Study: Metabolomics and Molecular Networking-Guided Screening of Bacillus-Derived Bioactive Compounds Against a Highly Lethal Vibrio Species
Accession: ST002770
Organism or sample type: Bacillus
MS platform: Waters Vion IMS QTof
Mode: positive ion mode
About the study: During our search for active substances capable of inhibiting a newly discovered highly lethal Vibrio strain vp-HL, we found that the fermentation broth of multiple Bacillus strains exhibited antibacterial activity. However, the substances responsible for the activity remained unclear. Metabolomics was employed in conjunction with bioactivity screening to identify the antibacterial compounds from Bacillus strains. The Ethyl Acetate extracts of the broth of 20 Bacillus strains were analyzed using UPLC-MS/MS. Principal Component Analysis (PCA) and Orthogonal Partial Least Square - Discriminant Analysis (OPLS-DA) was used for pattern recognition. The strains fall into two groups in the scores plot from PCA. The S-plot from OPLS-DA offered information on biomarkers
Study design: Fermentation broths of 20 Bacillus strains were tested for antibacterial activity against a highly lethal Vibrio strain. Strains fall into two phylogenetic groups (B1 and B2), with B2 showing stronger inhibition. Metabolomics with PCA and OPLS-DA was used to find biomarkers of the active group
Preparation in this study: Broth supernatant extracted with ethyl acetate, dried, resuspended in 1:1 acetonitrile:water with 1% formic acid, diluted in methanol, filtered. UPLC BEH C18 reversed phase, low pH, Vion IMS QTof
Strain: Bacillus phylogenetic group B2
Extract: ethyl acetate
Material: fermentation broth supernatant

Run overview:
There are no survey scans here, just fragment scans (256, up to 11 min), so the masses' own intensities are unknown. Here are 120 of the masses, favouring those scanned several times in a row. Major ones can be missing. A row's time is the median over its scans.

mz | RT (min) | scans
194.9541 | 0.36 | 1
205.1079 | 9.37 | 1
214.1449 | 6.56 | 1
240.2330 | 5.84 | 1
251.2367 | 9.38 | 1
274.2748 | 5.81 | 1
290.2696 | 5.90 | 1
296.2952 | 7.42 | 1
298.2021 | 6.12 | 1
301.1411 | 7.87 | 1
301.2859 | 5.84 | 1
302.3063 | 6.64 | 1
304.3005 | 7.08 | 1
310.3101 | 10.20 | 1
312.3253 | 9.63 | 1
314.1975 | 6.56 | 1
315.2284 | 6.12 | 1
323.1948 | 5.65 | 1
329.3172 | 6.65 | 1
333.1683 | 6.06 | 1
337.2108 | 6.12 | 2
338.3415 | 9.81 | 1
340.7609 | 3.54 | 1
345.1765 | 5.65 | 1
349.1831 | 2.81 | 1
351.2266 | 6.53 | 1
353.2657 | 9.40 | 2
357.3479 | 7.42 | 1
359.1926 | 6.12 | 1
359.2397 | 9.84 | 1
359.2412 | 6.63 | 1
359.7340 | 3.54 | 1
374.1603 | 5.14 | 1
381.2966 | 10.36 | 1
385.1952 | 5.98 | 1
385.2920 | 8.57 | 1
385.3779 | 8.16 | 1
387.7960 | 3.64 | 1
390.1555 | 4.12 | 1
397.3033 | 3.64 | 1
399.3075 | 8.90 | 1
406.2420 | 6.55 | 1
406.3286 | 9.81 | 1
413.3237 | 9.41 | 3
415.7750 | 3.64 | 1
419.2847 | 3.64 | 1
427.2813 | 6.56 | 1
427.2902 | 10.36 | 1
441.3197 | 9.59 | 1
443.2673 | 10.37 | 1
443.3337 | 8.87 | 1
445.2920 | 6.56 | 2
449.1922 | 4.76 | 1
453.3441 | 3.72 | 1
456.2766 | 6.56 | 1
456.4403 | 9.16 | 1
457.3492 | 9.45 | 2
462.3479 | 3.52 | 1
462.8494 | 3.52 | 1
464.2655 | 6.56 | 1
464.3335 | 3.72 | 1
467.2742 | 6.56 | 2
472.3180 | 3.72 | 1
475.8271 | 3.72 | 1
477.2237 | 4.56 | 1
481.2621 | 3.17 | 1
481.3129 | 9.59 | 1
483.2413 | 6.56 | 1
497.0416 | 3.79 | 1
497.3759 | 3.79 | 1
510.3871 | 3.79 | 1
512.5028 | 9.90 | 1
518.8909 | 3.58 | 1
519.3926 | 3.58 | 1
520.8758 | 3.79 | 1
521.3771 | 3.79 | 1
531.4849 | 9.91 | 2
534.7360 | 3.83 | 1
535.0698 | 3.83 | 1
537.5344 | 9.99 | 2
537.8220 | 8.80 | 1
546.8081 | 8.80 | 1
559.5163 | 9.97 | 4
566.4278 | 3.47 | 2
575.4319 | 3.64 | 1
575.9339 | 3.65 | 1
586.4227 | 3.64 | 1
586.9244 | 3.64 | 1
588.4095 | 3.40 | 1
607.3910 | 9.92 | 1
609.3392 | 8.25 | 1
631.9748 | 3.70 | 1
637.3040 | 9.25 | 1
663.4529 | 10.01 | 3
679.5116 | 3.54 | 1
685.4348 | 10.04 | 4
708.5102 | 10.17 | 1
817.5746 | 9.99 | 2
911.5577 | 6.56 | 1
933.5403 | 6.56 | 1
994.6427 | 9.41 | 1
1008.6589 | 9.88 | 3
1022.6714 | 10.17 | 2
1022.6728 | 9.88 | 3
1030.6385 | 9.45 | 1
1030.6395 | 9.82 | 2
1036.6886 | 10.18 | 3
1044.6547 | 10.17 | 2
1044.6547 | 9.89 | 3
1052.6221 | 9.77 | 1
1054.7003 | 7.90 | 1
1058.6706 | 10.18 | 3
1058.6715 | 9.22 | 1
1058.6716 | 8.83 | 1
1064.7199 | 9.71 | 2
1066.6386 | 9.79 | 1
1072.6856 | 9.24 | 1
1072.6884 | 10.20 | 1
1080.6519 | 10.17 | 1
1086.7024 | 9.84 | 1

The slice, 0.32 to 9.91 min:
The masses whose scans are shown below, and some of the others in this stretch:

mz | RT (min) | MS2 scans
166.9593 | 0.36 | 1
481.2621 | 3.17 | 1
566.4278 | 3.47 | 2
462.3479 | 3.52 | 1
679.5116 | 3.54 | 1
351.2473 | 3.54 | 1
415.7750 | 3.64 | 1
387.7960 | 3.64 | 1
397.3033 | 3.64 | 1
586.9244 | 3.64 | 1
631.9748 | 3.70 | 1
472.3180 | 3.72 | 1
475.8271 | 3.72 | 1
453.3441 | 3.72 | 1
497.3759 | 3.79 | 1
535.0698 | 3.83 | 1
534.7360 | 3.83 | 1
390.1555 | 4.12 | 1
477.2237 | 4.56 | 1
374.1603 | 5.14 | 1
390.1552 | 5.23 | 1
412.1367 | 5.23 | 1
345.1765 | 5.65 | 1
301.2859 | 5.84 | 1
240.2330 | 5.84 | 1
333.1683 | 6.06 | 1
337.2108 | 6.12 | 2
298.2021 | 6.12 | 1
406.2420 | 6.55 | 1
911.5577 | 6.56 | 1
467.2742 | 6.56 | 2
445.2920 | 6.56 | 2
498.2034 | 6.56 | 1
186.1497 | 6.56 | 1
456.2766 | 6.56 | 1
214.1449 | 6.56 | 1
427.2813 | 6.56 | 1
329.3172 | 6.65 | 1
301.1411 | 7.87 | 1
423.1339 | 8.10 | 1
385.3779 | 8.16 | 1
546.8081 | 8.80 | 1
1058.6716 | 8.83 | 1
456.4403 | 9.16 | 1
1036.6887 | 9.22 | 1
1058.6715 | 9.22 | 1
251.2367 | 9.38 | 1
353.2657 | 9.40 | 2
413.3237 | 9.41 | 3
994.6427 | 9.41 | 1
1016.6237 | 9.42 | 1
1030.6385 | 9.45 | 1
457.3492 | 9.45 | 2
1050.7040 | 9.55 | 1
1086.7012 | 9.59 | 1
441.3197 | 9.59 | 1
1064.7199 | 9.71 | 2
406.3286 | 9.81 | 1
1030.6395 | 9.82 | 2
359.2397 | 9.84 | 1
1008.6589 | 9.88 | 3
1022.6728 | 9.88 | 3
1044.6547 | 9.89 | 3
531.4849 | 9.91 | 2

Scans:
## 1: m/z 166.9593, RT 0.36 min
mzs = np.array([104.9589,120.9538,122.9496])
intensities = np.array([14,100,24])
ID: Reads as inorganic or metal-containing ion.

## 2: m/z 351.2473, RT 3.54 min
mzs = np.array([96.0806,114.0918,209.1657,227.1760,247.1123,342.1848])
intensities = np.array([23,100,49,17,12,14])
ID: By mass alone: 114.0918 C6H12NO+, 96.0806 C6H10N+. Formula candidates: C20H35N2OS+, score 0.08. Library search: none.

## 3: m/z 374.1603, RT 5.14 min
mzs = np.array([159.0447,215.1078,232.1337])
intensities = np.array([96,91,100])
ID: Ion formula probably C20H24NO6+.
Assigned peaks:
- 159.0447 = C10H7O2+
- 215.1078 = C14H15O2+ (loss of C6H9NO4)
- 232.1337 = C14H18NO2+ (loss of C6H6O4)

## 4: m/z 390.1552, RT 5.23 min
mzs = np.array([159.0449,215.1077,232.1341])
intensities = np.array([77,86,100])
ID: Ion C20H24NO7+, likely [M+H]+ of C20H23NO7; structure open.
Assigned peaks:
- 159.0449 = C10H7O2+
- 215.1077 = C14H15O2+ (loss of C6H9NO5)
- 232.1341 = C14H18NO2+ (loss of C6H6O5)
Possible structures for C20H23NO7 [M+H]+ (probability):
- AI-77-F, CC(C)CC(NC(=O)C(O)C1C=CC(=O)O1)C1Cc2cccc(O)c2C(=O)O1, p=0.37
- not listed, p=0.63

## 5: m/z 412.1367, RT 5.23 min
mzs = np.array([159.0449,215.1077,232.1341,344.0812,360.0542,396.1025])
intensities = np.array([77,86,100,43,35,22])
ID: Comes out with scan 4, and together they fit one molecule, C20H23NO7, as [M+H]+ there and [M+Na]+ here. That would make the ion C20H23NNaO7+.
Assigned peaks:
- 159.0449 = C10H7O2+
- 215.1077 = C14H15O2+ (loss of C6H8NNaO5)
- 232.1341 = C14H18NO2+ (loss of C6H5NaO5)

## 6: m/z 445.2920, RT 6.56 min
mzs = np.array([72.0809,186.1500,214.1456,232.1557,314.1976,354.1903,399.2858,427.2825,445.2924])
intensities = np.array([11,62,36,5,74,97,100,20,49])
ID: Ion C22H41N2O7+, likely [M+H]+ of C22H40N2O7; structure open. This ion alone may not settle the call.
Assigned peaks:
- 72.0809 = C4H10N+
- 214.1456 = C14H18N2+•
- 314.1976 = C16H28NO5+ (loss of C6H13NO2)
- 399.2858 = C21H39N2O5+ (loss of CH2O2)
- 427.2825 = C22H39N2O6+ (loss of H2O)
- 445.2924 = C22H41N2O7+ precursor

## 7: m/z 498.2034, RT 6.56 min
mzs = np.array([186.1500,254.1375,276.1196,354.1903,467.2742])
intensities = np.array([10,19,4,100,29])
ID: Formula candidates: C20H38NO9P2+, score 0.11. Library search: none.

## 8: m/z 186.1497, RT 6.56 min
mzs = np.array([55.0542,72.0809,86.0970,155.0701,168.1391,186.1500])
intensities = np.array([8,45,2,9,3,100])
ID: Ion formula probably C10H20NO2+.
Assigned peaks:
- 55.0542 = C4H7+ (loss of C6H13NO2)
- 72.0809 = C4H10N+ (loss of C6H10O2)
- 86.0970 = C5H12N+ (loss of C5H8O2)
- 168.1391 = C10H18NO+ (loss of H2O)
- 186.1500 = C10H20NO2+ precursor

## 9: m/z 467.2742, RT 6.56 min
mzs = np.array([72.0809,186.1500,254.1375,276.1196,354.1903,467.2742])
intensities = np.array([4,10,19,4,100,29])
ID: Elutes with scan 6, and the two masses fit one molecule, C22H40N2O7, as [M+H]+ there and [M+Na]+ here. The ion is then C22H40N2NaO7+.
Assigned peaks:
- 72.0809 = C4H10N+
- 276.1196 = C13H19NNaO4+ (loss of C9H21NO3)
- 467.2742 = C22H40N2NaO7+ precursor

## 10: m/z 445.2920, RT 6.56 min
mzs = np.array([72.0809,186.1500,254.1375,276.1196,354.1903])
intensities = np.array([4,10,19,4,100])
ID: Ion formula C22H41N2O7+; adduct and structure open. This ion alone may not settle the call. Some main peaks are unassigned, so the spectrum may be mixed.

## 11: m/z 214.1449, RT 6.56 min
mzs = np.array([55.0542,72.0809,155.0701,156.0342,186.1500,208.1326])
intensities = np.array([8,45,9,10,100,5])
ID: Ion formula probably C11H20NO3+. This scan alone may not settle the call.

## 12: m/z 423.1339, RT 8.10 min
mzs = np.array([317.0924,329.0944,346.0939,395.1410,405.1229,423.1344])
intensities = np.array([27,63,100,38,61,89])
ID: Ion C26H19N2O4+, likely [M+H]+ of C26H18N2O4; structure open.
Assigned peaks:
- 317.0924 = C19H13N2O3+ (loss of C7H6O)
- 329.0944 = C25H13O+ (loss of CH6N2O3)
- 346.0939 = C20H14N2O4+•
- 395.1410 = C25H19N2O3+ (loss of CO)
- 405.1229 = C26H17N2O3+ (loss of H2O)
- 423.1344 = C26H19N2O4+ precursor
Possible structures for C26H18N2O4 [M+H]+ (probability):
- 1,5-dianilino-4,8-dihydroxyanthracene-9,10-dione, O=C1c2c(O)ccc(Nc3ccccc3)c2C(=O)c2c(O)ccc(Nc3ccccc3)c21, p=0.16
- 1,4-dianilino-5,8-dihydroxyanthracene-9,10-dione, O=C1c2c(O)ccc(O)c2C(=O)c2c(Nc3ccccc3)ccc(Nc3ccccc3)c21, p=0.09
- 1,8-dianilino-4,5-dihydroxyanthracene-9,10-dione, O=C1c2c(O)ccc(Nc3ccccc3)c2C(=O)c2c(Nc3ccccc3)ccc(O)c21, p=0.07
- 1,4-diamino-2,3-diphenoxyanthracene-9,10-dione, Nc1c(Oc2ccccc2)c(Oc2ccccc2)c(N)c2c1C(=O)c1ccccc1C2=O, p=0.07
- not listed, p=0.61

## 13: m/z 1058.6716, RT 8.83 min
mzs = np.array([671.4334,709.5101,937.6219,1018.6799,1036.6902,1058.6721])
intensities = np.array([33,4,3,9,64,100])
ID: Ion formula C53H93N7NaO13+; adduct and structure open. This ion alone may not settle the call.

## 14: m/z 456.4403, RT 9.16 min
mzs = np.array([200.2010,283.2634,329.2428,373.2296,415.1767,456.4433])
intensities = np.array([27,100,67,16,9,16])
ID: Ion formula C28H58NO3+; adduct and structure open.
Assigned peaks:
- 200.2010 = C12H26NO+
- 283.2634 = C18H35O2+ (loss of C10H23NO)
- 456.4433 = C28H58NO3+ precursor

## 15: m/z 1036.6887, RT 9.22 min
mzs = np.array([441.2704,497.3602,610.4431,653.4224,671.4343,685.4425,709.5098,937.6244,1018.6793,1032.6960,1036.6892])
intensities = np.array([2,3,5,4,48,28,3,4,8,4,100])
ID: Ion C53H94N7O13+, likely [M+H]+ of C53H93N7O13; structure open. Likely class: Peptidomimetics.
Assigned peaks:
- 685.4425 = C39H61N2O8+
- 937.6244 = C48H85N6O12+ (loss of C5H9NO)
- 1018.6793 = C53H92N7O12+ (loss of H2O)
- 1036.6892 = C53H94N7O13+ precursor

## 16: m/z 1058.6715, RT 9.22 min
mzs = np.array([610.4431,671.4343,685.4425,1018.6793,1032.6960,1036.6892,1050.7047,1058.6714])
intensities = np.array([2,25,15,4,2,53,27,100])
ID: Appears at about the same time as scan 15, and the two masses fit one molecule, C53H93N7O13, as [M+H]+ there and [M+Na]+ here. That would make the ion C53H93N7NaO13+.

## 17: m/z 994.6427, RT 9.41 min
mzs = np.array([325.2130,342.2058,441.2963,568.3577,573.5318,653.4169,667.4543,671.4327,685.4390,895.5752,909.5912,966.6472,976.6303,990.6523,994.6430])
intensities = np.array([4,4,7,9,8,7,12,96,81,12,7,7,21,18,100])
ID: Ion formula probably C50H88N7O13+.
Assigned peaks:
- 342.2058 = C21H28NO3+
- 573.5318 = C32H69N4O4+
- 653.4169 = C38H57N2O7+
- 895.5752 = C45H79N6O12+ (loss of C5H9NO)
- 909.5912 = C46H81N6O12+ (loss of C4H7NO)
- 966.6472 = C49H88N7O12+ (loss of CO)
- 976.6303 = C50H86N7O12+ (loss of H2O)
- 994.6430 = C50H88N7O13+ precursor
Possible structures for C50H87N7O13 [M+H]+ (probability):
- CCCCCCCCCC1CC(=O)NC(CCC(=O)O)C(=O)NC(CC(C)C)C(=O)NC(CC(C)C)C(=O)NC(C(C)C)C(=O)NC(CC(=O)O)C(=O)NC(CC(C)C)C(=O)NC(CC(C)C)C(=O)O1, p=0.13
- Lipopeptide NO, CC(C)CCCCCCC1CC(=O)NC(CCC(=O)O)C(=O)NC(CC(C)C)C(=O)NC(CC(C)C)C(=O)NC(C(C)C)C(=O)NC(CC(=O)O)C(=O)NC(CC(C)C)C(=O)NC(CC(C)C)C(=O)O1, p=0.09
- not listed, p=0.78

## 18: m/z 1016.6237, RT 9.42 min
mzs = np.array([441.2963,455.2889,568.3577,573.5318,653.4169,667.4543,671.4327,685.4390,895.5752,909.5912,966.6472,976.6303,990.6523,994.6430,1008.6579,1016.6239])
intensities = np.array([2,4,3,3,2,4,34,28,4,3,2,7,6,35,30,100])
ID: Ion formula probably C46H83N13NaO11+.

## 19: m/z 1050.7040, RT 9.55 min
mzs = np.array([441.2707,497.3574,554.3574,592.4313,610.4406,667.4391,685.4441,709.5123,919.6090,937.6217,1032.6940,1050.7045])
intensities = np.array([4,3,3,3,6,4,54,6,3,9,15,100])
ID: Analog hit: Surfactin C | CC(C)CCCCCCCCCC1CC(=O)NC(CCC(=O)O)C(=O)NC(CC(C)C)C(=O)NC(CC(C)C)C(=O)NC(C(C)C)C(=O)NC(CC(=O)O)C(=O)NC(CC(C)C)C(=O)NC(CC(C)C)C(=O)O1 | [M+H]+ | delta +14.0157 | +CH2. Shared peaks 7, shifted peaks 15. Ion C54H96N7O13+, neutral C54H95N7O13. Most simply one more CH2 (methylated form or homolog), position undetermined. The scaffold is a hypothesis.
Assigned peaks:
- 1032.6940 = C54H94N7O12+ (loss of H2O)
- 1050.7045 = C54H96N7O13+ precursor

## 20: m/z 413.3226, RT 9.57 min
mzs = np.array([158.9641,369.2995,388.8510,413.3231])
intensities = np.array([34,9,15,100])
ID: Ion formula probably C22H46NaO5+. Possibly formed in the source.

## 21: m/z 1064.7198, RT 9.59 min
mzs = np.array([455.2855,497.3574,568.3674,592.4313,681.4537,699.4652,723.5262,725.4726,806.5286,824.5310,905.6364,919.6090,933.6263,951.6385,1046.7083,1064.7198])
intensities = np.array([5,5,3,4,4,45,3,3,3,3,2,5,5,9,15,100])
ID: Ion C55H98N7O13+, likely [M+H]+ of C55H97N7O13; structure open.
Assigned peaks:
- 806.5286 = C42H72N5O10+
- 1046.7083 = C55H96N7O12+ (loss of H2O)
- 1064.7198 = C55H98N7O13+ precursor

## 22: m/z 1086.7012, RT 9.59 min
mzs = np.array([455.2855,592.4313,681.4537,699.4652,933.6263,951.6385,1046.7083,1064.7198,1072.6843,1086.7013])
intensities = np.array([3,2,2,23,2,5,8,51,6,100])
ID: Ion formula probably C55H97N7NaO13+. This ion alone may not settle the call.

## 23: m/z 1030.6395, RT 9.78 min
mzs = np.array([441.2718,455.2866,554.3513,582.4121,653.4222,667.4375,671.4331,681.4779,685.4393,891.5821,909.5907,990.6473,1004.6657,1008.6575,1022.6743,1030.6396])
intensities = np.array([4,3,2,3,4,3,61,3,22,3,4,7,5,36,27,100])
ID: [M+Na]+ of C51H89N7O13; a weak lead is CC(C)CCCCCCCCC1CC(=O)NC(CCC(=O)O)C(=O)NC(CC(C)C)C(=O)NC(CC(C)C)C(=O)NC(C(C)C)C(=O)NC(CC(=O)O)C(=O)NC(CC(C)C)C(=O)NC(C(C)C)C(=O)O1 or something close to it. Likely class: Peptidomimetics. This ion alone may not settle the call.

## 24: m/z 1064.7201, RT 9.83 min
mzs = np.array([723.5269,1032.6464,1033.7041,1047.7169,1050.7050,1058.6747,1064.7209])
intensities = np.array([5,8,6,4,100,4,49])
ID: Ion formula probably C55H98N7O13+. This scan alone may not settle the call.
Assigned peaks:
- 1050.7050 = C54H96N7O13+ (loss of CH2)
- 1064.7209 = C55H98N7O13+ precursor

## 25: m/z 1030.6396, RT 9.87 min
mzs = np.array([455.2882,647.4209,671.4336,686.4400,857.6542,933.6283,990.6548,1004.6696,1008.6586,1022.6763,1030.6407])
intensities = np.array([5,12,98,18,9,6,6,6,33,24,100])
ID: [M+Na]+ of C51H89N7O13; a weak lead is CC(C)CCCCCCCCC1CC(=O)NC(CCC(=O)O)C(=O)NC(CC(C)C)C(=O)NC(CC(C)C)C(=O)NC(C(C)C)C(=O)NC(CC(=O)O)C(=O)NC(CC(C)C)C(=O)NC(C(C)C)C(=O)O1 or something close to it. This ion alone may not settle the call.

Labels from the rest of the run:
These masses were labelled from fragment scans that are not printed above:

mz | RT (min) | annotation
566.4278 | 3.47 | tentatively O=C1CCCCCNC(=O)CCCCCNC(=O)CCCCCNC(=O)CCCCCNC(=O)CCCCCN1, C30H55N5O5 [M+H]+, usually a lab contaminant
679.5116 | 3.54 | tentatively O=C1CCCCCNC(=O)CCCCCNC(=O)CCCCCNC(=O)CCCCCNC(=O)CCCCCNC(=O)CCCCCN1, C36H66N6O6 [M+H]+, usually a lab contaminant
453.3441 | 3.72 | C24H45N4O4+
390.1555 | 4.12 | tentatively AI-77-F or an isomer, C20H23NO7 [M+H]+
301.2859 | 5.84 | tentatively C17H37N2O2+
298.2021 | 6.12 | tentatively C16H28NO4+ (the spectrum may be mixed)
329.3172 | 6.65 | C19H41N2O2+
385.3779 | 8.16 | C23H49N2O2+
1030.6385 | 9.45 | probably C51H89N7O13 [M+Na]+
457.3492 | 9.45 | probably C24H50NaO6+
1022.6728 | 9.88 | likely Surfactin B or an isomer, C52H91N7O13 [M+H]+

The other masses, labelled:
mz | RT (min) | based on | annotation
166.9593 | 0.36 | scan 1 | probably an inorganic or metal-containing ion
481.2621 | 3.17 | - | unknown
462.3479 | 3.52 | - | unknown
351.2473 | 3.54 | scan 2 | unknown
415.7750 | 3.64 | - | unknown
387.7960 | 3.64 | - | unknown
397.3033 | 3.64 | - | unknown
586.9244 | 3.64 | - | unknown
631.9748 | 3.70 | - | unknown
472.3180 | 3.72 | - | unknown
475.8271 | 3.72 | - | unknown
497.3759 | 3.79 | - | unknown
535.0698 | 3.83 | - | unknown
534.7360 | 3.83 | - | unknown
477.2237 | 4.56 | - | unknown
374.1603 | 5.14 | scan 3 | tentatively C20H24NO6+
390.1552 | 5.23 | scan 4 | probably C20H23NO7 [M+H]+
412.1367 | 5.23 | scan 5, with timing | probably [M+Na]+ of the molecule that gives 390.1552 (C20H23NO7)
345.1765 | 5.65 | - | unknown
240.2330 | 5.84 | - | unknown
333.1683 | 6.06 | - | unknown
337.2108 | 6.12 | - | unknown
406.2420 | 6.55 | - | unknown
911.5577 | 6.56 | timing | probably [2M+Na]+ of the molecule that gives 445.2920 (C22H40N2O7)
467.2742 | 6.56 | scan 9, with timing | probably [M+Na]+ of the molecule that gives 445.2920 (C22H40N2O7)
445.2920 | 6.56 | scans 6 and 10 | probably C22H40N2O7 [M+H]+
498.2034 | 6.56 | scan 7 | unknown
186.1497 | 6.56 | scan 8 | tentatively C10H20NO2+
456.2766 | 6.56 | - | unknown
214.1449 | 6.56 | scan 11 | tentatively C11H20NO3+
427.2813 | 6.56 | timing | probably [M+H-H2O]+ of the molecule that gives 445.2920 (C22H40N2O7)
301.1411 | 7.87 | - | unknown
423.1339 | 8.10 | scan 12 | probably C26H18N2O4 [M+H]+
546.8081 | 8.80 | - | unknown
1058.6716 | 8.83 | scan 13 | probably C53H93N7NaO13+
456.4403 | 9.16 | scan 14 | C28H58NO3+
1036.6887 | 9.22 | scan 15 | probably C53H93N7O13 [M+H]+
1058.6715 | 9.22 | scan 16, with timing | probably [M+Na]+ of the molecule that gives 1036.6887 (C53H93N7O13)
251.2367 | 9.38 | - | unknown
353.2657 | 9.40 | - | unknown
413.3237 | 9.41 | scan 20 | tentatively C22H46NaO5+
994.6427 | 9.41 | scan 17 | tentatively C50H88N7O13+
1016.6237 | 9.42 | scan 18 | tentatively C46H83N13NaO11+
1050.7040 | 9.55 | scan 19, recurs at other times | probably C54H95N7O13 [M+H]+ (perhaps background, or a peak's tail)
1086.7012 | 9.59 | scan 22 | tentatively C55H97N7NaO13+
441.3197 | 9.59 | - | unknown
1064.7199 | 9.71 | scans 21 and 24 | probably C55H97N7O13 [M+H]+
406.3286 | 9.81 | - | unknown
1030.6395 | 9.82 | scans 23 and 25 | tentatively CC(C)CCCCCCCCC1CC(=O)NC(CCC(=O)O)C(=O)NC(CC(C)C)C(=O)NC(CC(C)C)C(=O)NC(C(C)C)C(=O)NC(CC(=O)O)C(=O)NC(CC(C)C)C(=O)NC(C(C)C)C(=O)O1 or an isomer, C51H89N7O13 [M+Na]+
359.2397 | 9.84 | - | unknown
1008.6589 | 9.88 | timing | probably [M+H]+ of the molecule that gives 1030.6395 (C51H89N7O13)
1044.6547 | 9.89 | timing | probably [M+Na]+ of the molecule that gives 1022.6728 (likely Surfactin B or an isomer)
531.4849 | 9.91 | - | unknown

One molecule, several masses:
- At 5.23 min, 2 masses probably come from one molecule, C20H23NO7: 390.1552 [M+H]+ and 412.1367 [M+Na]+.
- At 6.56 min, 4 masses probably come from one molecule, C22H40N2O7: 445.2920 [M+H]+, 467.2742 [M+Na]+, 427.2813 [M+H-H2O]+ and 911.5577 [2M+Na]+.
- At 9.22 min, 2 masses probably come from one molecule, C53H93N7O13: 1036.6887 [M+H]+ and 1058.6715 [M+Na]+.
- At 9.82 min, 2 masses probably come from one molecule, tentatively CC(C)CCCCCCCCC1CC(=O)NC(CCC(=O)O)C(=O)NC(CC(C)C)C(=O)NC(CC(C)C)C(=O)NC(C(C)C)C(=O)NC(CC(=O)O)C(=O)NC(CC(C)C)C(=O)NC(C(C)C)C(=O)O1 or an isomer (C51H89N7O13): 1030.6395 [M+Na]+ and 1008.6589 [M+H]+.
- At 9.88 min, 2 masses probably come from one molecule, likely Surfactin B or an isomer (C52H91N7O13): 1022.6728 [M+H]+ and 1044.6547 [M+Na]+.